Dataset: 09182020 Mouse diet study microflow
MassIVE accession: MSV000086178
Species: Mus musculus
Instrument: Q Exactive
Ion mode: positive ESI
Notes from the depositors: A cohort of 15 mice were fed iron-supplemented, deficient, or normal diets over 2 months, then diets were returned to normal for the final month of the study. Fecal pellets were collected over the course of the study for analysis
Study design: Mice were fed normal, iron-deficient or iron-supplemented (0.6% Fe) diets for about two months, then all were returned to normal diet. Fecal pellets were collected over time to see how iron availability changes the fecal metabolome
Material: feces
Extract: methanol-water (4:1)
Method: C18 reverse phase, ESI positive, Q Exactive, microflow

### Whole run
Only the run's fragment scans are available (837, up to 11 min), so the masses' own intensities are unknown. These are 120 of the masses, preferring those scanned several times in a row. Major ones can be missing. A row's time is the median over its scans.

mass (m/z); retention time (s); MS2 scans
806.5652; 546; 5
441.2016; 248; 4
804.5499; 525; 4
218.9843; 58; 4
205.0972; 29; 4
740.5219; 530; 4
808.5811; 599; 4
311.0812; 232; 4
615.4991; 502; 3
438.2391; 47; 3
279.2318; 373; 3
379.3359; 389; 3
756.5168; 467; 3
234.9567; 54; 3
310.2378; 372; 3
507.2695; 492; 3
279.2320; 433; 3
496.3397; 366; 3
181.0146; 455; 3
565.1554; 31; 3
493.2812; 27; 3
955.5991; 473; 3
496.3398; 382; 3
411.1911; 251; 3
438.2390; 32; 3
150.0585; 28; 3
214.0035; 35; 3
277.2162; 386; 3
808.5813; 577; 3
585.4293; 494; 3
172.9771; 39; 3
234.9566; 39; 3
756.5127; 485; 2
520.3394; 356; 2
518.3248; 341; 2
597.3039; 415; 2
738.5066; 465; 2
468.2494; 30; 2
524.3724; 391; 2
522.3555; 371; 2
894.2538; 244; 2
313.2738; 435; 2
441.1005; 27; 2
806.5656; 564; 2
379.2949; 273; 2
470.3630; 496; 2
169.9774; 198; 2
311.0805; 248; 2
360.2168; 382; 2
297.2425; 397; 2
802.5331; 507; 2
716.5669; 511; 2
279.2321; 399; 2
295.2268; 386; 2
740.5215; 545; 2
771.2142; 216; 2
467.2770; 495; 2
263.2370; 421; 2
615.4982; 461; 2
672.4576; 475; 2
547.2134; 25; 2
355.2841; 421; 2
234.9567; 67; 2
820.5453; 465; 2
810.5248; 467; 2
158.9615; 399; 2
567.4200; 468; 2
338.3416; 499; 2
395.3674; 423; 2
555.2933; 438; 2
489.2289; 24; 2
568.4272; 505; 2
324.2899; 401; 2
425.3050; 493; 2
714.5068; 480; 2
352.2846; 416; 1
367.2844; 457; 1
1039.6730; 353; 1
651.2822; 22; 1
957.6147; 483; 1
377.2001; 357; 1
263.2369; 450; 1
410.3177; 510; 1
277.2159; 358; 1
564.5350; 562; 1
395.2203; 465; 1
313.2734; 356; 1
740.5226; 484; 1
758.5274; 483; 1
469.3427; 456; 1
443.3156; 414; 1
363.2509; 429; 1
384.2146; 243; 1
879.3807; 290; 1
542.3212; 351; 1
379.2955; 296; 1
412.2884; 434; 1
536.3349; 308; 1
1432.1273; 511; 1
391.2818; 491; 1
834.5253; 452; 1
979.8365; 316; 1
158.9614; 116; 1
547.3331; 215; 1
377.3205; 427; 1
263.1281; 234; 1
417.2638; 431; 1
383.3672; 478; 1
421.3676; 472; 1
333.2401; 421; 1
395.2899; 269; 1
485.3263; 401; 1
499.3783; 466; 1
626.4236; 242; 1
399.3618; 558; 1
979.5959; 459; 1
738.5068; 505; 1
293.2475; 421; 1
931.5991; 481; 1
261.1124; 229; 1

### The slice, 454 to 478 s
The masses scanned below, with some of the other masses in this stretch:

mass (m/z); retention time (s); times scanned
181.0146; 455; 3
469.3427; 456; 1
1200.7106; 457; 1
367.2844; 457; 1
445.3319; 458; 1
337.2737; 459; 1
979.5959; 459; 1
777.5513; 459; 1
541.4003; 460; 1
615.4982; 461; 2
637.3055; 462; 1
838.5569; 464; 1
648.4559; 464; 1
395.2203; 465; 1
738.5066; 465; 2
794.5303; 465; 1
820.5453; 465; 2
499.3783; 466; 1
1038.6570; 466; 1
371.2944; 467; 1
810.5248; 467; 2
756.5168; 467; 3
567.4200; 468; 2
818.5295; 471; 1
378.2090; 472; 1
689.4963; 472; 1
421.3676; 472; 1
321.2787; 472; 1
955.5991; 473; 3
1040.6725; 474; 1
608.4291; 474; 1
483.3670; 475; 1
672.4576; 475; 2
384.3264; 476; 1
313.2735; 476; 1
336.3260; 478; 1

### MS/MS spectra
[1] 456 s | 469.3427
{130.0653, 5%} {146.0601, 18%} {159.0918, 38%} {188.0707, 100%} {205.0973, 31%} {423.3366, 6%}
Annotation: Fragments: 188.0707 C11H10NO2+, 159.0918 C10H11N2+. C29H45N2O3+; most likely C29H44N2O3 as [M+H]+. No structure assigned. Confidence 0.99. Class: Carboxylic acids and derivatives.

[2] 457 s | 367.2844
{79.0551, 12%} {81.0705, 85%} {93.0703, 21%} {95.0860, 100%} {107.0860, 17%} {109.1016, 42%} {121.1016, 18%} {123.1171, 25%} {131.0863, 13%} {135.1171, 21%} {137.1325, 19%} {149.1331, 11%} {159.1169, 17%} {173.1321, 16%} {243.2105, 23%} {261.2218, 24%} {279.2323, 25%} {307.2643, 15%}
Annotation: Precursor loses C2H4O2 to 307.2643. Assigned product ions: 109.1016 C8H13+, 95.0860 C7H11+, 81.0705 C6H9+. C22H39O4+; most likely C22H38O4 as [M+H]+. No structure assigned. Confidence 0.78. Class: Fatty Acyls.

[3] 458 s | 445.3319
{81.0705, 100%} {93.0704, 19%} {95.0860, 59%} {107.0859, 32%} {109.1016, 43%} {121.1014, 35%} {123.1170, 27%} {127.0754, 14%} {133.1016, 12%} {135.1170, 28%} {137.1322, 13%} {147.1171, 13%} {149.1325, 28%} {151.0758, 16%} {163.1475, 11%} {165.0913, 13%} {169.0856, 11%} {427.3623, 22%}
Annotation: Peaks explained: 109.1016 C8H13+, 107.0859 C8H11+, 95.0860 C7H11+, 81.0705 C6H9+. Composition C28H45O4+; not identified further. Confidence 0.94.

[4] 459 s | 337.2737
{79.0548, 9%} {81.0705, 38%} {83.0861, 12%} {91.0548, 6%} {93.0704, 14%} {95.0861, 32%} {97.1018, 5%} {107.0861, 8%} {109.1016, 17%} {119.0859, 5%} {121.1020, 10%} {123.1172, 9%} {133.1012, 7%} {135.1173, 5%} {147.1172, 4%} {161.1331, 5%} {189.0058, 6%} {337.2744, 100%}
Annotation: Peaks explained: 109.1016 C8H13+, 95.0861 C7H11+, 93.0704 C7H9+, 81.0705 C6H9+. Composition C21H37O3+; not identified further. Confidence 1.00.

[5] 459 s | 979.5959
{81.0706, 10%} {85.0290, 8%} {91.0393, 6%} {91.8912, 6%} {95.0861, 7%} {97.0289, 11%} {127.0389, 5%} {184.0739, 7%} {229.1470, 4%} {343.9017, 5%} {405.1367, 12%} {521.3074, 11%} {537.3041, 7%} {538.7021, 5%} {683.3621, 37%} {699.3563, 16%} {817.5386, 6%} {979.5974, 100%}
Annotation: By mass alone: 97.0289 C5H5O2+, 95.0861 C7H11+, 91.0393 C3H7O3+, 85.0290 C4H5O2+, 81.0706 C6H9+. No formula scored well. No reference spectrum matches.

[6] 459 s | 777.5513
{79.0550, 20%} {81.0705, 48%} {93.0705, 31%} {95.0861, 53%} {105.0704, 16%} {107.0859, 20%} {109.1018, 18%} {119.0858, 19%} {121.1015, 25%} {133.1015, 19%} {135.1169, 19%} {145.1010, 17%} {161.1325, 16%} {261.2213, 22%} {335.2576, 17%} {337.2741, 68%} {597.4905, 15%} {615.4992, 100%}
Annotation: Precursor loses C6H10O5 to 615.4992, C6H12O6 to 597.4905. By mass alone: 107.0859 C8H11+, 95.0861 C7H11+, 93.0705 C7H9+, 81.0705 C6H9+, 79.0550 C6H7+. No formula scored well. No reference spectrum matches.

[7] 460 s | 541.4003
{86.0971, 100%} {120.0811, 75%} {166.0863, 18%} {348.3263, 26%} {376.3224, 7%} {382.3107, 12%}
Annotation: Assigned product ions: 348.3263 C23H42NO+, 166.0863 C9H12NO2+, 120.0811 C8H10N+, 86.0971 C5H12N+. C33H53N2O4+; most likely C33H52N2O4 as [M+H]+. No structure assigned. Confidence 0.97.
Possible structures for C33H52N2O4 [M+H]+ (probability):
  CCCCCC=CCC=CCCCCCCCC(=O)NC(C(=O)NC(Cc1ccccc1)C(=O)O)C(C)CC (in silico): 0.07
  CCCCCC=CCC=CCCCCCCCC(=O)NC(CC(C)C)C(=O)NC(Cc1ccccc1)C(=O)O (in silico): 0.05
  CCCCCC=CCC=CCCCCCCCC(=O)NC(Cc1ccccc1)C(=O)NC(C(=O)O)C(C)CC (in silico): 0.03
  something else: 0.85

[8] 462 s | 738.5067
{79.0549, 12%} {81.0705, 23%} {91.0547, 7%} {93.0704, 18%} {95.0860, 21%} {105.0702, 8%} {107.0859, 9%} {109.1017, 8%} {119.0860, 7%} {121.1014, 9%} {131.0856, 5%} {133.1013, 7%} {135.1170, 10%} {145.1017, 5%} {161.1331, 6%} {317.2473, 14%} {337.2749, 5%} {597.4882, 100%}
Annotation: Peaks explained: 95.0860 C7H11+, 93.0704 C7H9+, 81.0705 C6H9+. Fragments are those of a phosphatidylethanolamine. Mass fits PE 36:5, C41H72NO8P, as [M+H]+.

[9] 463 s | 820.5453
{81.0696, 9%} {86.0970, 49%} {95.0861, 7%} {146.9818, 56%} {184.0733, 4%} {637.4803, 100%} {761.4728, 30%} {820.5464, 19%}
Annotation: Precursor loses C3H9N to 761.4728. Peaks explained: 761.4728 C41H71NaO9P+, 146.9818 C2H5NaO4P+, 86.0970 C5H12N+. C44H80NNaO9P+; most likely C44H80NO9P as [M+Na]+. No structure assigned. Confidence 0.73.

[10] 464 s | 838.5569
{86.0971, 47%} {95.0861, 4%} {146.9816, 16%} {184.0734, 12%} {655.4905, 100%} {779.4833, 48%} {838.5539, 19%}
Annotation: Tentative composition C44H82NNaO10P+. Another ion of the same compound would help confirm this. Confidence 0.69.

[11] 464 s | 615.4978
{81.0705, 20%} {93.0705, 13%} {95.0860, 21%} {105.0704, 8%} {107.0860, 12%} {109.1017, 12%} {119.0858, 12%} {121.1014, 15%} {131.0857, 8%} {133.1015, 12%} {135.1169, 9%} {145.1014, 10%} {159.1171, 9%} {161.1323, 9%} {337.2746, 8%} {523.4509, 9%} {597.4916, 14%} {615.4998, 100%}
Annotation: Assigned ions: 95.0860 C7H11+, 81.0705 C6H9+. C39H67O5+; most likely C39H66O5 as [M+H]+. No structure assigned. Confidence 0.86.

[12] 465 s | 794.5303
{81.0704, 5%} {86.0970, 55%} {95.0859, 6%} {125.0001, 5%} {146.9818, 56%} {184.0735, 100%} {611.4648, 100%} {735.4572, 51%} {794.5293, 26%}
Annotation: Assigned product ions: 735.4572 C39H69NaO9P+, 146.9818 C2H5NaO4P+, 95.0859 C7H11+, 86.0970 C5H12N+, 81.0704 C6H9+. Composition C42H78NNaO9P+; not identified further. Confidence 0.92.

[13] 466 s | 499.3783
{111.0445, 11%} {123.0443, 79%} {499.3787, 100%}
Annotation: Peaks explained: 123.0443 C7H7O2+, 111.0445 C6H7O2+. Tentative composition C32H51O4+. Confidence 0.81.

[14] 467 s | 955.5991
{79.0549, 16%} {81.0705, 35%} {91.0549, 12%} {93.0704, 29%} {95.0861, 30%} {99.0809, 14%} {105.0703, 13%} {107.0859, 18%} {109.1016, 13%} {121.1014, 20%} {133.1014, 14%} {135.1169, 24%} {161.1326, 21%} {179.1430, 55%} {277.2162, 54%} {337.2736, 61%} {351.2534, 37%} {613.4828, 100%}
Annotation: By mass alone: 161.1326 C12H17+, 135.1169 C10H15+, 95.0861 C7H11+, 93.0704 C7H9+, 81.0705 C6H9+. No formula scored well. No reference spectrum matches.

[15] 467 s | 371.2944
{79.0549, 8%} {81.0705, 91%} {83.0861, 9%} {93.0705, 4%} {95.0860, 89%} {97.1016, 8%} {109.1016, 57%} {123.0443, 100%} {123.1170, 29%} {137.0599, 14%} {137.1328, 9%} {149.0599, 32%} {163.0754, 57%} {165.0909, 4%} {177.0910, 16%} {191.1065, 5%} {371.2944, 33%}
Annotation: Assigned product ions: 163.0754 C10H11O2+, 123.0443 C7H7O2+, 95.0860 C7H11+, 81.0705 C6H9+. Composition C25H39O2+; not identified further. Confidence 1.00.
Possible structures for C25H38O2 [M+H]+ (probability):
  5-[(8Z,11Z,14Z)-nonadeca-8,11,14-trienyl]benzene-1,3-diol, CCCCC=CCC=CCC=CCCCCCCCc1cc(O)cc(O)c1: 0.45
  something else: 0.55

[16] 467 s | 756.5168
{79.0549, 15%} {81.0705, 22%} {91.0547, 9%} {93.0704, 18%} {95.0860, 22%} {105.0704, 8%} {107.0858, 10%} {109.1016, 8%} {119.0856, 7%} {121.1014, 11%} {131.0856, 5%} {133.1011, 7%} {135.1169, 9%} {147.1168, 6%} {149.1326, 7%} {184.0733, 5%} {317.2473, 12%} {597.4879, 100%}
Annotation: Fragments: 95.0860 C7H11+, 81.0705 C6H9+. Tentative composition C41H75NO9P+. Confidence 0.75.

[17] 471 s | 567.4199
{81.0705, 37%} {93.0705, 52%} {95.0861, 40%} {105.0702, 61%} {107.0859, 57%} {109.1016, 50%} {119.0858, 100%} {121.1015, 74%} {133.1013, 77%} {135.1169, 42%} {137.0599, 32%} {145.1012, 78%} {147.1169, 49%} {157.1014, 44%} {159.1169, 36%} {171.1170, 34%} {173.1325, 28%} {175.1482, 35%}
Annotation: Assigned ions: 145.1012 C11H13+, 119.0858 C9H11+. C40H55O2+; most likely C40H54O2 as [M+H]+. No structure assigned. Confidence 0.85.

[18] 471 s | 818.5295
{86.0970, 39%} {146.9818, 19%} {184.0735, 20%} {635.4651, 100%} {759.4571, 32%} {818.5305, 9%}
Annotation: Precursor loses C3H9N to 759.4571. By mass alone: 86.0970 C5H12N+. No formula scored well. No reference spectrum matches. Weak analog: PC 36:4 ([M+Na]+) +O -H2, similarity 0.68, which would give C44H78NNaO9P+.

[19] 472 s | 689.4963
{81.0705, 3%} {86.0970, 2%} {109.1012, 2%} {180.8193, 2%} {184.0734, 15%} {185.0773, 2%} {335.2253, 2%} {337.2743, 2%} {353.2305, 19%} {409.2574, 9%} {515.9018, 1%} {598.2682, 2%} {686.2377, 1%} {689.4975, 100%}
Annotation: By mass alone: 109.1012 C8H13+, 86.0970 C5H12N+, 81.0705 C6H9+. No formula scored well. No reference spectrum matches.

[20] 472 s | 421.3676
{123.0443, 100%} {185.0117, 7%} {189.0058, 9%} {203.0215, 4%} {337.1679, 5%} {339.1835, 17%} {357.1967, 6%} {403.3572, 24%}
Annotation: Peaks explained: 403.3572 C27H47O2+, 123.0443 C7H7O2+. C27H49O3+; most likely C27H48O3 as [M+H]+. No structure assigned. Confidence 0.94.
Possible structures for C27H48O3 [M+H]+ (probability):
  5-(2-hydroxyhenicosyl)benzene-1,3-diol, CCCCCCCCCCCCCCCCCCCC(O)Cc1cc(O)cc(O)c1 (in silico): 0.13
  something else: 0.87

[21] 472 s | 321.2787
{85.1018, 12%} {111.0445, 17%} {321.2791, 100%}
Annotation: Fragment formulas: 111.0445 C6H7O2+, 85.1018 C6H13+. C21H37O2+; most likely C21H36O2 as [M+H]+. No structure assigned. Confidence 0.97.

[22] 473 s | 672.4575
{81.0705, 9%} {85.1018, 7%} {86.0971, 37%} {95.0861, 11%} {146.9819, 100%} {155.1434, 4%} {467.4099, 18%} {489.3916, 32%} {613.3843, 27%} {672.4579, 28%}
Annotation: Fragments: 613.3843 C31H59NaO8P+, 489.3916 C29H54NaO4+, 146.9819 C2H5NaO4P+, 86.0971 C5H12N+. [M+Na]+ of PC 26:0, C34H68NO8P. Confidence 0.92.

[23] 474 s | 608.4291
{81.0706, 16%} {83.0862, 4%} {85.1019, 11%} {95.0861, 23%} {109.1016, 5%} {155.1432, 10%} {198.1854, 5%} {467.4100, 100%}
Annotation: Peaks explained: 467.4100 C29H55O4+, 155.1432 C10H19O+, 109.1016 C8H13+, 95.0861 C7H11+, 85.1019 C6H13+, 81.0706 C6H9+. PE 26:0, C31H62NO8P, [M+H]+; phosphatidylethanolamine by its class-specific fragments.

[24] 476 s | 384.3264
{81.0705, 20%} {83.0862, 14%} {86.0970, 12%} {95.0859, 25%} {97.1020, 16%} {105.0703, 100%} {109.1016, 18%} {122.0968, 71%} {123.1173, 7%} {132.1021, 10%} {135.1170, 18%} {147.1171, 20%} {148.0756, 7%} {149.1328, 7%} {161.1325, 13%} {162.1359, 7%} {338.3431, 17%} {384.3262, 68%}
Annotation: Fragments: 122.0968 C8H12N+, 105.0703 C8H9+, 95.0859 C7H11+. [M+H]+ of C26H41NO. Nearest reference: FA 18:2 amide of phenethylamine; the fit is partial.

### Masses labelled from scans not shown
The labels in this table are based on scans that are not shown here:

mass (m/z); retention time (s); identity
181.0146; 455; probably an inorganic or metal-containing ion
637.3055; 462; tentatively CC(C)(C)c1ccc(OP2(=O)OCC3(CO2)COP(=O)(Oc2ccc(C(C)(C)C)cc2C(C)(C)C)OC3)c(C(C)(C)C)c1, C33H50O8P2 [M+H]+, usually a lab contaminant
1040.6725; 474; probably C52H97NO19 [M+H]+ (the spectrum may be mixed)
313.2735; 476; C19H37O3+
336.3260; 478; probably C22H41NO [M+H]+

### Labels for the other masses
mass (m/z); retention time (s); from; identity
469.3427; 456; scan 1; probably C29H44N2O3 [M+H]+
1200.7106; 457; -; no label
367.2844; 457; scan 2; probably C22H38O4 [M+H]+
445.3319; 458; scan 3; C28H45O4+
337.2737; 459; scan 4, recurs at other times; C21H37O3+ (perhaps background, or a peak's tail)
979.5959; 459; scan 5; no label
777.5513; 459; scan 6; no label
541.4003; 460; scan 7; probably C33H52N2O4 [M+H]+
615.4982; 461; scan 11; probably C39H66O5 [M+H]+
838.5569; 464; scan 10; tentatively C44H82NNaO10P+
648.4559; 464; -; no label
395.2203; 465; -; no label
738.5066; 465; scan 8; PE 36:5, C41H72NO8P [M+H]+
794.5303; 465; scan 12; C42H78NNaO9P+
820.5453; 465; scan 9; probably C44H80NO9P [M+Na]+
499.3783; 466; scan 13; tentatively C32H51O4+
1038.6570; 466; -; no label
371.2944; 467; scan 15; C25H39O2+
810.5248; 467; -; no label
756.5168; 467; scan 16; tentatively C41H75NO9P+
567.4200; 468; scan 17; probably C40H54O2 [M+H]+
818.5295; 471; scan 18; no label
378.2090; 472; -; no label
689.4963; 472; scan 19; no label
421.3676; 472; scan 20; probably C27H48O3 [M+H]+
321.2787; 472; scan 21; probably C21H36O2 [M+H]+
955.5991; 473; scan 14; no label
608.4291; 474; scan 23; PE 26:0, C31H62NO8P [M+H]+
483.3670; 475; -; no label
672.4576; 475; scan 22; PC 26:0, C34H68NO8P [M+Na]+
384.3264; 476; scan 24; tentatively FA 18:2 amide of phenethylamine or an isomer, C26H41NO [M+H]+